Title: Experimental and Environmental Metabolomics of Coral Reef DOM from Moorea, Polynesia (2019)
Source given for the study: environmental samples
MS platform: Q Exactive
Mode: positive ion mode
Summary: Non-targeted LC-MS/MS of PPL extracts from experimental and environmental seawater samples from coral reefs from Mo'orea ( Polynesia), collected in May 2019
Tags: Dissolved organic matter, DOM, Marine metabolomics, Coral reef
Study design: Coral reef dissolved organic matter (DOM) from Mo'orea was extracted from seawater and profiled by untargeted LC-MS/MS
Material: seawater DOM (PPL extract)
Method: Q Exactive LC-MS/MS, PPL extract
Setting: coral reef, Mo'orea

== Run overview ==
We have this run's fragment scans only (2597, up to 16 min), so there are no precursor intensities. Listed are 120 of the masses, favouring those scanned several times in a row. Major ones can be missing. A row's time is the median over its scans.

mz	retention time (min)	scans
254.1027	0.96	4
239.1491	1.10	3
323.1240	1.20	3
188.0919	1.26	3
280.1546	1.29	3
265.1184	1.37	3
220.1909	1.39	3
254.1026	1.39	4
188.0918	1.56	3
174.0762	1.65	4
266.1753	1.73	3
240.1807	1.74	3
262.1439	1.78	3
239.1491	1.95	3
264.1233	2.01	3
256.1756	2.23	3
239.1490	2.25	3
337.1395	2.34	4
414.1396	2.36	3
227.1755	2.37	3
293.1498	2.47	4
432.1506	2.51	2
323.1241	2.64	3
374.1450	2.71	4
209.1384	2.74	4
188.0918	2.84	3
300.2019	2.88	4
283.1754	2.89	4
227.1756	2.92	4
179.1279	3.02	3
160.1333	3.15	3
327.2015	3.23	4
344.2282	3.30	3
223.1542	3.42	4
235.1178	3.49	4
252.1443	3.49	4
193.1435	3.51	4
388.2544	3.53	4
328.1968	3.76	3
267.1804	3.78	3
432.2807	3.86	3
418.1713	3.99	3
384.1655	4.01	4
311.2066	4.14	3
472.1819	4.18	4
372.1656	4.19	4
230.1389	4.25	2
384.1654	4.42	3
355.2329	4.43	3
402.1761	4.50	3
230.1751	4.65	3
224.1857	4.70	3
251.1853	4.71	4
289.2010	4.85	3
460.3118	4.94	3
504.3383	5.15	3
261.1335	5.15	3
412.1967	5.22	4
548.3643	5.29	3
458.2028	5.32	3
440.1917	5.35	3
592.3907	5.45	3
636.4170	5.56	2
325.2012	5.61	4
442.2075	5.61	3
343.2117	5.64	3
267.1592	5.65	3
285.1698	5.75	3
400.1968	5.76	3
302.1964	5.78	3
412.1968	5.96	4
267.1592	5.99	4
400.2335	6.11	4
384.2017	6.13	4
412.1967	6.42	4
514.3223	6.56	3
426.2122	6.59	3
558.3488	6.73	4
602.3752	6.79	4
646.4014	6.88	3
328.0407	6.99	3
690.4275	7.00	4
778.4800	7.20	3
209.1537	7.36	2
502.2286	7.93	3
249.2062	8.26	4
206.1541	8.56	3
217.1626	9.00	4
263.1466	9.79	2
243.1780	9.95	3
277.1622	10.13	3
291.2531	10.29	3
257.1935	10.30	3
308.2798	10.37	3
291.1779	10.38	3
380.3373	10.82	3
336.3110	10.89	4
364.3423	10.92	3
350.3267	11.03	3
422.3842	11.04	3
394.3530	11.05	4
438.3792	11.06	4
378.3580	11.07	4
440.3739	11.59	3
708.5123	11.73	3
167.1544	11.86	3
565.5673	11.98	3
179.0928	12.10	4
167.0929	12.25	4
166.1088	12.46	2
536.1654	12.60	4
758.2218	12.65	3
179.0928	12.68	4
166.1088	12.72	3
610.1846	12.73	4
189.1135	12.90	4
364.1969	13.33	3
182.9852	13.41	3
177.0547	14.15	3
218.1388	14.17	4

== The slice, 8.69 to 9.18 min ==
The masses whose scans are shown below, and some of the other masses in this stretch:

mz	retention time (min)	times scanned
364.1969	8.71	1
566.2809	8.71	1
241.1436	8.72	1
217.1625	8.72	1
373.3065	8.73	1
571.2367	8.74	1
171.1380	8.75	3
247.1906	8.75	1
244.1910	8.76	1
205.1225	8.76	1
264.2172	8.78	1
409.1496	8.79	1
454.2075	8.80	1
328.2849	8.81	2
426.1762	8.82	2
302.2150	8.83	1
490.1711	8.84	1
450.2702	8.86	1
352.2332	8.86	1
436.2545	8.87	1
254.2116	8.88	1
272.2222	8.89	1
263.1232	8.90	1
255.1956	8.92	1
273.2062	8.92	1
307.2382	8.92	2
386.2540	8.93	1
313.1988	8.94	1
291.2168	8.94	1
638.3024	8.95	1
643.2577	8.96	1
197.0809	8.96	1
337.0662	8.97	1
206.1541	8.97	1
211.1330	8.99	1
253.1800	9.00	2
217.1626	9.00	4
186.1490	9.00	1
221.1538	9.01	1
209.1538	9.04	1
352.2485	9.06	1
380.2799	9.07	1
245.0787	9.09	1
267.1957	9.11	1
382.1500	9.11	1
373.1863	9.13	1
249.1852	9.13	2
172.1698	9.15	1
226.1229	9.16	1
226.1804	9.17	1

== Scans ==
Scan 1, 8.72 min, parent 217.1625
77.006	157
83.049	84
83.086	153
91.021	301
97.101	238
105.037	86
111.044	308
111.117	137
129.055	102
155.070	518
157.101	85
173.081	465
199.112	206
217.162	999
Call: Ion formula probably C12H25OS+. This scan alone may not settle the call.

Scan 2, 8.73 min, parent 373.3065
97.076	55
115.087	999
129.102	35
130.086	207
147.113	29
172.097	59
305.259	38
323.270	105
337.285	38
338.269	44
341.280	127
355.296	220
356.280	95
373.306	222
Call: Ion C20H41N2O4+, likely [M+H]+ of C20H40N2O4; structure open. Likely class: Carboxylic acids and derivatives.
Peak assignments: 373.306 precursor; 356.280 C20H38NO4+; 355.296 C20H39N2O3+; 341.280 C19H37N2O3+; 338.269 C20H36NO3+; 323.270 C19H35N2O2+; 172.097 C8H14NO3+; 130.086 C6H12NO2+; 115.087 C5H11N2O+; 97.076 C5H9N2+
Possible structures for C20H40N2O4 [M+H]+ (probability): CCCCCCCCCCCCC(O)CC(=O)NC(CCCN)C(=O)O (in silico): 0.06; none of these: 0.94

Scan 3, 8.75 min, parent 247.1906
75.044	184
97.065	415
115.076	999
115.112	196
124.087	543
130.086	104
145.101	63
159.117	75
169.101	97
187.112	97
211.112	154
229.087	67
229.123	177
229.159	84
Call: Ion formula probably C13H27O4+. Another ion of the same compound would help confirm this.
Peak assignments: 159.117 C12H15+; 145.101 C11H13+; 115.112 C7H15O+; 115.076 C6H11O2+; 97.065 C6H9O+; 75.044 C3H7O2+

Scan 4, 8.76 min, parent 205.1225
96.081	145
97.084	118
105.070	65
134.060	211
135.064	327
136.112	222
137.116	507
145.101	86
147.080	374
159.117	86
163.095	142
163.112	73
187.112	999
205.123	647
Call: Ion formula C13H17O2+; adduct and structure open.

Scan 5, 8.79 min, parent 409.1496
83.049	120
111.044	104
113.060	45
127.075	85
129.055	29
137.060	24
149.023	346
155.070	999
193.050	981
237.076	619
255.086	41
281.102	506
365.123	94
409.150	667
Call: Ion formula C20H25O9+; adduct and structure open. Likely class: Carboxylic acids and derivatives.
Peak assignments: 409.150 precursor; 365.123 C18H21O8+; 281.102 C14H17O6+; 255.086 C12H15O6+; 237.076 C12H13O5+; 193.050 C10H9O4+; 155.070 C8H11O3+; 149.023 C8H5O3+; 127.075 C7H11O2+; 113.060 C6H9O2+; 111.044 C6H7O2+; 83.049 C5H7O+

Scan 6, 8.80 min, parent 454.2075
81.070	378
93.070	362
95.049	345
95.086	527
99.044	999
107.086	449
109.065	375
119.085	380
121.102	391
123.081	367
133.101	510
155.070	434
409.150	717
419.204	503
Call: Ion C22H32NO9+, likely [M+NH4]+ of C22H28O9; structure open. This scan alone may not settle the call.
Peak assignments: 409.150 C20H25O9+; 155.070 C8H11O3+; 133.101 C10H13+; 123.081 C8H11O+; 121.102 C9H13+; 119.085 C9H11+; 109.065 C7H9O+; 107.086 C8H11+; 99.044 C5H7O2+; 95.086 C7H11+; 95.049 C6H7O+; 93.070 C7H9+; 81.070 C6H9+

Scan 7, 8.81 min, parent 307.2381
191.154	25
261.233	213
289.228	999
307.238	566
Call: Ion C18H31N2O2+, likely [M+H]+ of C18H30N2O2; structure open.
Peak assignments: 307.238 precursor; 289.228 C18H29N2O+; 261.233 C17H29N2+

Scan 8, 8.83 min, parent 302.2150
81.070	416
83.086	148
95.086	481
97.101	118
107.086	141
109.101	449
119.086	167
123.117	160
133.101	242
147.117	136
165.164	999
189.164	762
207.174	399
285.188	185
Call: Ion formula probably C16H32NO2S+.
Peak assignments: 285.188 C16H29O2S+; 207.174 C14H23O+; 189.164 C14H21+; 165.164 C12H21+; 147.117 C11H15+; 133.101 C10H13+; 123.117 C9H15+; 119.086 C9H11+; 109.101 C8H13+; 107.086 C8H11+; 97.101 C7H13+; 95.086 C7H11+; 83.086 C6H11+; 81.070 C6H9+

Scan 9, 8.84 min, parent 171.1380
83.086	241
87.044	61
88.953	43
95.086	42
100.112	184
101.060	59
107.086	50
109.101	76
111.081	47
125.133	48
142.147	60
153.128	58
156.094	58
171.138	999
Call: Ion C10H19O2+, likely [M+H]+ of C10H18O2; structure open.
Peak assignments: 171.138 precursor; 153.128 C10H17O+; 125.133 C9H17+; 111.081 C7H11O+; 109.101 C8H13+; 107.086 C8H11+; 101.060 C5H9O2+; 95.086 C7H11+; 87.044 C4H7O2+; 83.086 C6H11+

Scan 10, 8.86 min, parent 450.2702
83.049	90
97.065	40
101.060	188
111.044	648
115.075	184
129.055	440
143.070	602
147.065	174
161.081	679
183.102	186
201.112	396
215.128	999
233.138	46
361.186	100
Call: Ion C21H40NO9+, likely [M+NH4]+ of C21H36O9; structure open.
Peak assignments: 361.186 C17H29O8+; 233.138 C11H21O5+; 215.128 C11H19O4+; 201.112 C10H17O4+; 183.102 C10H15O3+; 161.081 C7H13O4+; 147.065 C6H11O4+; 143.070 C7H11O3+; 129.055 C6H9O3+; 115.075 C6H11O2+; 111.044 C6H7O2+; 101.060 C5H9O2+; 83.049 C5H7O+

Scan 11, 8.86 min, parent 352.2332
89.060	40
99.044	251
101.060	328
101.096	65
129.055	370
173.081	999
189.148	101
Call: Ion C16H34NO7+, likely [M+NH4]+ of C16H30O7; structure open.
Peak assignments: 189.148 C10H21O3+; 173.081 C8H13O4+; 129.055 C6H9O3+; 101.096 C6H13O+; 101.060 C5H9O2+; 99.044 C5H7O2+; 89.060 C4H9O2+
Possible structures for C16H30O7 [M+NH4]+ (probability): CCCCOCCOCCOCCOC(=O)CCCC(=O)OC (in silico): 0.18; none of these: 0.82

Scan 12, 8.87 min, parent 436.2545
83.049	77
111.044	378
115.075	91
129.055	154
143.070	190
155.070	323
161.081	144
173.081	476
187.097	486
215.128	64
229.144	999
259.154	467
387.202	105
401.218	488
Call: Ion C20H38NO9+, likely [M+NH4]+ of C20H34O9; structure open.
Peak assignments: 401.218 C20H33O8+; 387.202 C19H31O8+; 259.154 C13H23O5+; 229.144 C12H21O4+; 215.128 C11H19O4+; 187.097 C9H15O4+; 173.081 C8H13O4+; 161.081 C7H13O4+; 155.070 C8H11O3+; 143.070 C7H11O3+; 129.055 C6H9O3+; 115.075 C6H11O2+; 111.044 C6H7O2+; 83.049 C5H7O+

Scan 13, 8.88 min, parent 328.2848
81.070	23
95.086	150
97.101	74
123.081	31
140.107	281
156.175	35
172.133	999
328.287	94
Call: Ion formula C19H38NO3+; adduct and structure open.
Peak assignments: 328.287 precursor; 172.133 C9H18NO2+; 140.107 C8H14NO+; 97.101 C7H13+; 95.086 C7H11+

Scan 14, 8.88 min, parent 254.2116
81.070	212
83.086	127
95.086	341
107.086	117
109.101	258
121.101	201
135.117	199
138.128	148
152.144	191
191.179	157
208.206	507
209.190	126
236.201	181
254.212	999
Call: Ion formula C15H28NO2+; adduct and structure open.
Peak assignments: 254.212 precursor; 236.201 C15H26NO+; 209.190 C14H25O+; 208.206 C14H26N+; 191.179 C14H23+; 152.144 C10H18N+; 138.128 C9H16N+; 135.117 C10H15+; 121.101 C9H13+; 109.101 C8H13+; 107.086 C8H11+; 95.086 C7H11+; 83.086 C6H11+; 81.070 C6H9+

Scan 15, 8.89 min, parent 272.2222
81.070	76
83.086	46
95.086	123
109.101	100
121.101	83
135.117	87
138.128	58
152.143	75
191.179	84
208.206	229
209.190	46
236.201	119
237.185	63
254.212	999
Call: Ion C15H30NO3+, likely [M+H]+ of C15H29NO3; structure open.
Peak assignments: 254.212 C15H28NO2+; 237.185 C15H25O2+; 236.201 C15H26NO+; 209.190 C14H25O+; 208.206 C14H26N+; 191.179 C14H23+; 152.143 C10H18N+; 138.128 C9H16N+; 135.117 C10H15+; 121.101 C9H13+; 109.101 C8H13+; 95.086 C7H11+; 83.086 C6H11+; 81.070 C6H9+
Possible structures for C15H29NO3 [M+H]+ (probability): 15-amino-15-oxopentadecanoic acid, NC(=O)CCCCCCCCCCCCCC(=O)O (in silico): 0.16; none of these: 0.84

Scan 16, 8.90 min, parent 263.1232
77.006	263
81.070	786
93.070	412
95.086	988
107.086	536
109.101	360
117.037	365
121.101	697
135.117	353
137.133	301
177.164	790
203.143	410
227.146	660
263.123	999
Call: Ion formula probably C13H24ClOS+.
Peak assignments: 263.123 precursor; 227.146 C13H23OS+; 177.164 C13H21+; 137.133 C10H17+; 135.117 C10H15+; 121.101 C9H13+; 117.037 C5H9OS+; 109.101 C8H13+; 107.086 C8H11+; 95.086 C7H11+; 93.070 C7H9+; 81.070 C6H9+; 77.006 C2H5OS+

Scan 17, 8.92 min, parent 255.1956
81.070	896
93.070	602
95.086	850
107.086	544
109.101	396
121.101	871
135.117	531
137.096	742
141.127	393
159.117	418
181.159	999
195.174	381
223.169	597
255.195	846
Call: Ion formula C15H27O3+; adduct and structure open.
Peak assignments: 255.195 precursor; 223.169 C14H23O2+; 195.174 C13H23O+; 181.159 C12H21O+; 159.117 C12H15+; 141.127 C9H17O+; 137.096 C9H13O+; 135.117 C10H15+; 121.101 C9H13+; 109.101 C8H13+; 107.086 C8H11+; 95.086 C7H11+; 93.070 C7H9+; 81.070 C6H9+

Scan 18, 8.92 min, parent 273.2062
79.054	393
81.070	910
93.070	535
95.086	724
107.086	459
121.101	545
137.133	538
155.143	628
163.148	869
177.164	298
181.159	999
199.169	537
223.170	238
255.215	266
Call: Ion C15H29O4+, likely [M+H]+ of C15H28O4; structure open.
Peak assignments: 223.170 C14H23O2+; 199.169 C12H23O2+; 181.159 C12H21O+; 177.164 C13H21+; 163.148 C12H19+; 155.143 C10H19O+; 137.133 C10H17+; 121.101 C9H13+; 107.086 C8H11+; 95.086 C7H11+; 93.070 C7H9+; 81.070 C6H9+; 79.054 C6H7+

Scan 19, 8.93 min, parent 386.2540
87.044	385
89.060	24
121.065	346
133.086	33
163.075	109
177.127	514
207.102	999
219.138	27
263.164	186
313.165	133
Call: Ion formula C20H36NO6+; adduct and structure open. Likely class: Benzene and substituted derivatives.
Peak assignments: 313.165 C16H25O6+; 207.102 C12H15O3+; 177.127 C12H17O+; 163.075 C10H11O2+; 121.065 C8H9O+; 87.044 C4H7O2+

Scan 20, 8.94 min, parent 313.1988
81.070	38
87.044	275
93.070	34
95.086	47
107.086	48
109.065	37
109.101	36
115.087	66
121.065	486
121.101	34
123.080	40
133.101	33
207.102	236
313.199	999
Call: Ion C15H30NaO5+, likely [M+Na]+ of C15H30O5; structure open. Another ion of the same compound would help confirm this.
Peak assignments: 313.199 precursor; 133.101 C10H13+; 123.080 C8H11O+; 121.101 C9H13+; 121.065 C8H9O+; 109.101 C8H13+; 109.065 C7H9O+; 107.086 C8H11+; 95.086 C7H11+; 93.070 C7H9+; 87.044 C4H7O2+; 81.070 C6H9+

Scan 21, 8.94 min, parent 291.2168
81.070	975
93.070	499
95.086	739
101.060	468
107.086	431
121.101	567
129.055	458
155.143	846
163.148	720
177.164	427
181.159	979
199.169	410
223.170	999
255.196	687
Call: Elutes with scan 20, and the two masses fit one molecule, C15H30O5, as [M+Na]+ there and [M+H]+ here. So this ion is probably C15H31O5+.
Peak assignments: 255.196 C15H27O3+; 223.170 C14H23O2+; 199.169 C12H23O2+; 181.159 C12H21O+; 177.164 C13H21+; 163.148 C12H19+; 155.143 C10H19O+; 129.055 C6H9O3+; 121.101 C9H13+; 107.086 C8H11+; 101.060 C5H9O2+; 95.086 C7H11+; 93.070 C7H9+; 81.070 C6H9+

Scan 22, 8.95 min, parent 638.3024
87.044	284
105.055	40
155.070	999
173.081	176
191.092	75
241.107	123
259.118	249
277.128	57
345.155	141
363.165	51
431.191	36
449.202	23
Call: [M+NH4]+ of C28H44O15, probably CC(O)CC(=O)OC(C)CC(=O)OC(C)CC(=O)OC(C)CC(=O)OC(C)CC(=O)OC(C)CC(=O)OC(C)CC(=O)O. Likely class: Carboxylic acids and derivatives.
Peak assignments: 363.165 C16H27O9+; 345.155 C16H25O8+; 277.128 C12H21O7+; 259.118 C12H19O6+; 241.107 C12H17O5+; 191.092 C8H15O5+; 173.081 C8H13O4+; 155.070 C8H11O3+; 105.055 C4H9O3+; 87.044 C4H7O2+
Possible structures for C28H44O15 [M+NH4]+ (probability): CC(O)CC(=O)OC(C)CC(=O)OC(C)CC(=O)OC(C)CC(=O)OC(C)CC(=O)OC(C)CC(=O)OC(C)CC(=O)O: 0.75; none of these: 0.25

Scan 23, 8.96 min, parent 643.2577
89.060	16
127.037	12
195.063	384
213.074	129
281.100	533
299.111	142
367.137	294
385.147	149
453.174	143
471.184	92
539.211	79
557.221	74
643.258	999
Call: Elutes with scan 22, and together they fit one molecule, C28H44O15, as [M+NH4]+ there and [M+Na]+ here. [M+Na]+ of C28H44O15, probably CC(O)CC(=O)OC(C)CC(=O)OC(C)CC(=O)OC(C)CC(=O)OC(C)CC(=O)OC(C)CC(=O)OC(C)CC(=O)O. Likely class: Carboxylic acids and derivatives.
Peak assignments: 643.258 precursor; 557.221 C24H38NaO13+; 471.184 C20H32NaO11+; 453.174 C20H30NaO10+; 385.147 C16H26NaO9+; 367.137 C16H24NaO8+; 299.111 C12H20NaO7+; 281.100 C12H18NaO6+; 213.074 C8H14NaO5+; 195.063 C8H12NaO4+
Possible structures for C28H44O15 [M+Na]+ (probability): CC(O)CC(=O)OC(C)CC(=O)OC(C)CC(=O)OC(C)CC(=O)OC(C)CC(=O)OC(C)CC(=O)OC(C)CC(=O)O: 0.79; none of these: 0.21

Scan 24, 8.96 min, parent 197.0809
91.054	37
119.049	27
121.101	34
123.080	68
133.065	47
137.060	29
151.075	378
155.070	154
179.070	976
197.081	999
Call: C10H12O4, seen as [M+H]+. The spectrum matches Xanthoxylin, COc1cc(O)c(C(C)=O)c(OC)c1 (MSI level 2). Belongs to Organic oxygen compounds / Organooxygen compounds.
Peak assignments: 197.081 precursor; 179.070 C10H11O3+; 155.070 C8H11O3+; 151.075 C9H11O2+; 137.060 C8H9O2+; 133.065 C9H9O+; 123.080 C8H11O+; 119.049 C8H7O+; 91.054 C7H7+

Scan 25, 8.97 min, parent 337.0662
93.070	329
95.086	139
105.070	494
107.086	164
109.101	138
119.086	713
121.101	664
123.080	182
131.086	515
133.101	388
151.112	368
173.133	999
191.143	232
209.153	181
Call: Formula candidates: C14H18BrN4O+ 0.10. By mass alone: 133.101 C10H13+, 131.086 C10H11+, 123.080 C8H11O+, 121.101 C9H13+, 119.086 C9H11+, 109.101 C8H13+, 107.086 C8H11+, 105.070 C8H9+, 95.086 C7H11+, 93.070 C7H9+.

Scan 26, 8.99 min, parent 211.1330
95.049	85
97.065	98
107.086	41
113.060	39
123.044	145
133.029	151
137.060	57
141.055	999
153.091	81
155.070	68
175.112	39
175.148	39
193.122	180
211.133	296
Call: Ion formula C12H19O3+; adduct and structure open.
Peak assignments: 211.133 precursor; 193.122 C12H17O2+; 155.070 C8H11O3+; 153.091 C9H13O2+; 141.055 C7H9O3+; 137.060 C8H9O2+; 123.044 C7H7O2+; 107.086 C8H11+; 97.065 C6H9O+; 95.049 C6H7O+

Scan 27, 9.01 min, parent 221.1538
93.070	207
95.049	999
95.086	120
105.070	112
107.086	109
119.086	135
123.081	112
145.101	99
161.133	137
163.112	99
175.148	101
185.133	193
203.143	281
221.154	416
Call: Ion formula C14H21O2+; adduct and structure open.
Peak assignments: 221.154 precursor; 203.143 C14H19O+; 185.133 C14H17+; 175.148 C13H19+; 163.112 C11H15O+; 161.133 C12H17+; 145.101 C11H13+; 123.081 C8H11O+; 119.086 C9H11+; 107.086 C8H11+; 105.070 C8H9+; 95.086 C7H11+; 95.049 C6H7O+; 93.070 C7H9+

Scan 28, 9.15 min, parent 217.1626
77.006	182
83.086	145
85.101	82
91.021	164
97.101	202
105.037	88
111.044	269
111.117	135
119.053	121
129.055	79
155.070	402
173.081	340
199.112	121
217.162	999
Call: Ion formula C12H25OS+; adduct and structure open. This scan alone may not settle the call.

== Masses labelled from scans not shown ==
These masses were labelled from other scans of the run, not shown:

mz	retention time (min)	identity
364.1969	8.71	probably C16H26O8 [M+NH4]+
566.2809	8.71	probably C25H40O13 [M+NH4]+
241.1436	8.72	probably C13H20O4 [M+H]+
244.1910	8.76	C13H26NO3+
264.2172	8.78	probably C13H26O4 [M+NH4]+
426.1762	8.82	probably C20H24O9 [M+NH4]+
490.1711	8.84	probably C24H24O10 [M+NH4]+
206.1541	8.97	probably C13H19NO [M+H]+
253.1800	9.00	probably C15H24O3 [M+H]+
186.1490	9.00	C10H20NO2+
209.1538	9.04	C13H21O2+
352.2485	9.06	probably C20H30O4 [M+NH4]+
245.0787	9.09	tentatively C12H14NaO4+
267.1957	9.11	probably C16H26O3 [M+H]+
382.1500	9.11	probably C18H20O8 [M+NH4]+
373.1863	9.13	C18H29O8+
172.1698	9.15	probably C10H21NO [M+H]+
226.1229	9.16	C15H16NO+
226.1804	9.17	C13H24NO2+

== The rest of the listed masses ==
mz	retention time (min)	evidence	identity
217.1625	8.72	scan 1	tentatively C12H25OS+
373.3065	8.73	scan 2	probably C20H40N2O4 [M+H]+
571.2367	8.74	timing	probably [M+Na]+ of the molecule that gives 566.2809 (C25H40O13)
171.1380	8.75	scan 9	probably C10H18O2 [M+H]+
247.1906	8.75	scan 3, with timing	probably [M+H]+ of the molecule that gives 264.2172 (C13H26O4)
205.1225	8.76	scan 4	probably C13H17O2+
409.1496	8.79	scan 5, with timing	probably [M+H]+ of the molecule that gives 426.1762 (C20H24O9)
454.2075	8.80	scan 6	probably C22H28O9 [M+NH4]+
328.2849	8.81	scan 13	C19H38NO3+
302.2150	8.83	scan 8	tentatively C16H32NO2S+
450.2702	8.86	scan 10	probably C21H36O9 [M+NH4]+
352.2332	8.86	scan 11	probably C16H30O7 [M+NH4]+
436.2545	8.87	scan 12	probably C20H34O9 [M+NH4]+
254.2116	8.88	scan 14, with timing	probably [M+H-H2O]+ of the molecule that gives 272.2222 (C15H29NO3)
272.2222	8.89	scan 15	probably C15H29NO3 [M+H]+
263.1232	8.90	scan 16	tentatively C13H24ClOS+
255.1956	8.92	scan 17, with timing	probably [M+H-2H2O]+ of the molecule that gives 291.2168 (C15H30O5)
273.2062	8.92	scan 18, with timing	probably [M+H-H2O]+ of the molecule that gives 291.2168 (C15H30O5)
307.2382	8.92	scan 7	probably C18H30N2O2 [M+H]+
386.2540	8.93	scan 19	C20H36NO6+
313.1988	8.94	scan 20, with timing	probably [M+Na]+ of the molecule that gives 291.2168 (C15H30O5)
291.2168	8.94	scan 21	probably C15H30O5 [M+H]+
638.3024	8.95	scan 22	likely CC(O)CC(=O)OC(C)CC(=O)OC(C)CC(=O)OC(C)CC(=O)OC(C)CC(=O)OC(C)CC(=O)OC(C)CC(=O)O, C28H44O15 [M+NH4]+, usually a lab contaminant
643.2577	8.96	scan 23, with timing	probably [M+Na]+ of the molecule that gives 638.3024 (C28H44O15), usually a lab contaminant
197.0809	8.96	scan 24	putatively Xanthoxylin, C10H12O4 [M+H]+
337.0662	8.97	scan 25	unlabelled
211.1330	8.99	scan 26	C12H19O3+
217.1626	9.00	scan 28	probably C12H25OS+
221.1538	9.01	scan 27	C14H21O2+
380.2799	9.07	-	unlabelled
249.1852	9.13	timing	probably [M+H-H2O]+ of the molecule that gives 267.1957 (C16H26O3)

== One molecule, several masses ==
- At 8.71 min, 2 masses probably come from one molecule, C25H40O13: 566.2809 [M+NH4]+ and 571.2367 [M+Na]+.
- At 8.78 min, 2 masses probably come from one molecule, C13H26O4: 264.2172 [M+NH4]+ and 247.1906 [M+H]+.
- At 8.82 min, 2 masses probably come from one molecule, C20H24O9: 426.1762 [M+NH4]+ and 409.1496 [M+H]+.
- At 8.89 min, 2 masses probably come from one molecule, C15H29NO3: 272.2222 [M+H]+ and 254.2116 [M+H-H2O]+.
- At 8.94 min, 4 masses probably come from one molecule, C15H30O5: 291.2168 [M+H]+, 313.1988 [M+Na]+, 273.2062 [M+H-H2O]+ and 255.1956 [M+H-2H2O]+.
- At 8.95 min, 2 masses probably come from one molecule, likely CC(O)CC(=O)OC(C)CC(=O)OC(C)CC(=O)OC(C)CC(=O)OC(C)CC(=O)OC(C)CC(=O)OC(C)CC(=O)O (C28H44O15), usually a lab contaminant: 638.3024 [M+NH4]+ and 643.2577 [M+Na]+.
- At 9.11 min, 2 masses probably come from one molecule, C16H26O3: 267.1957 [M+H]+ and 249.1852 [M+H-H2O]+.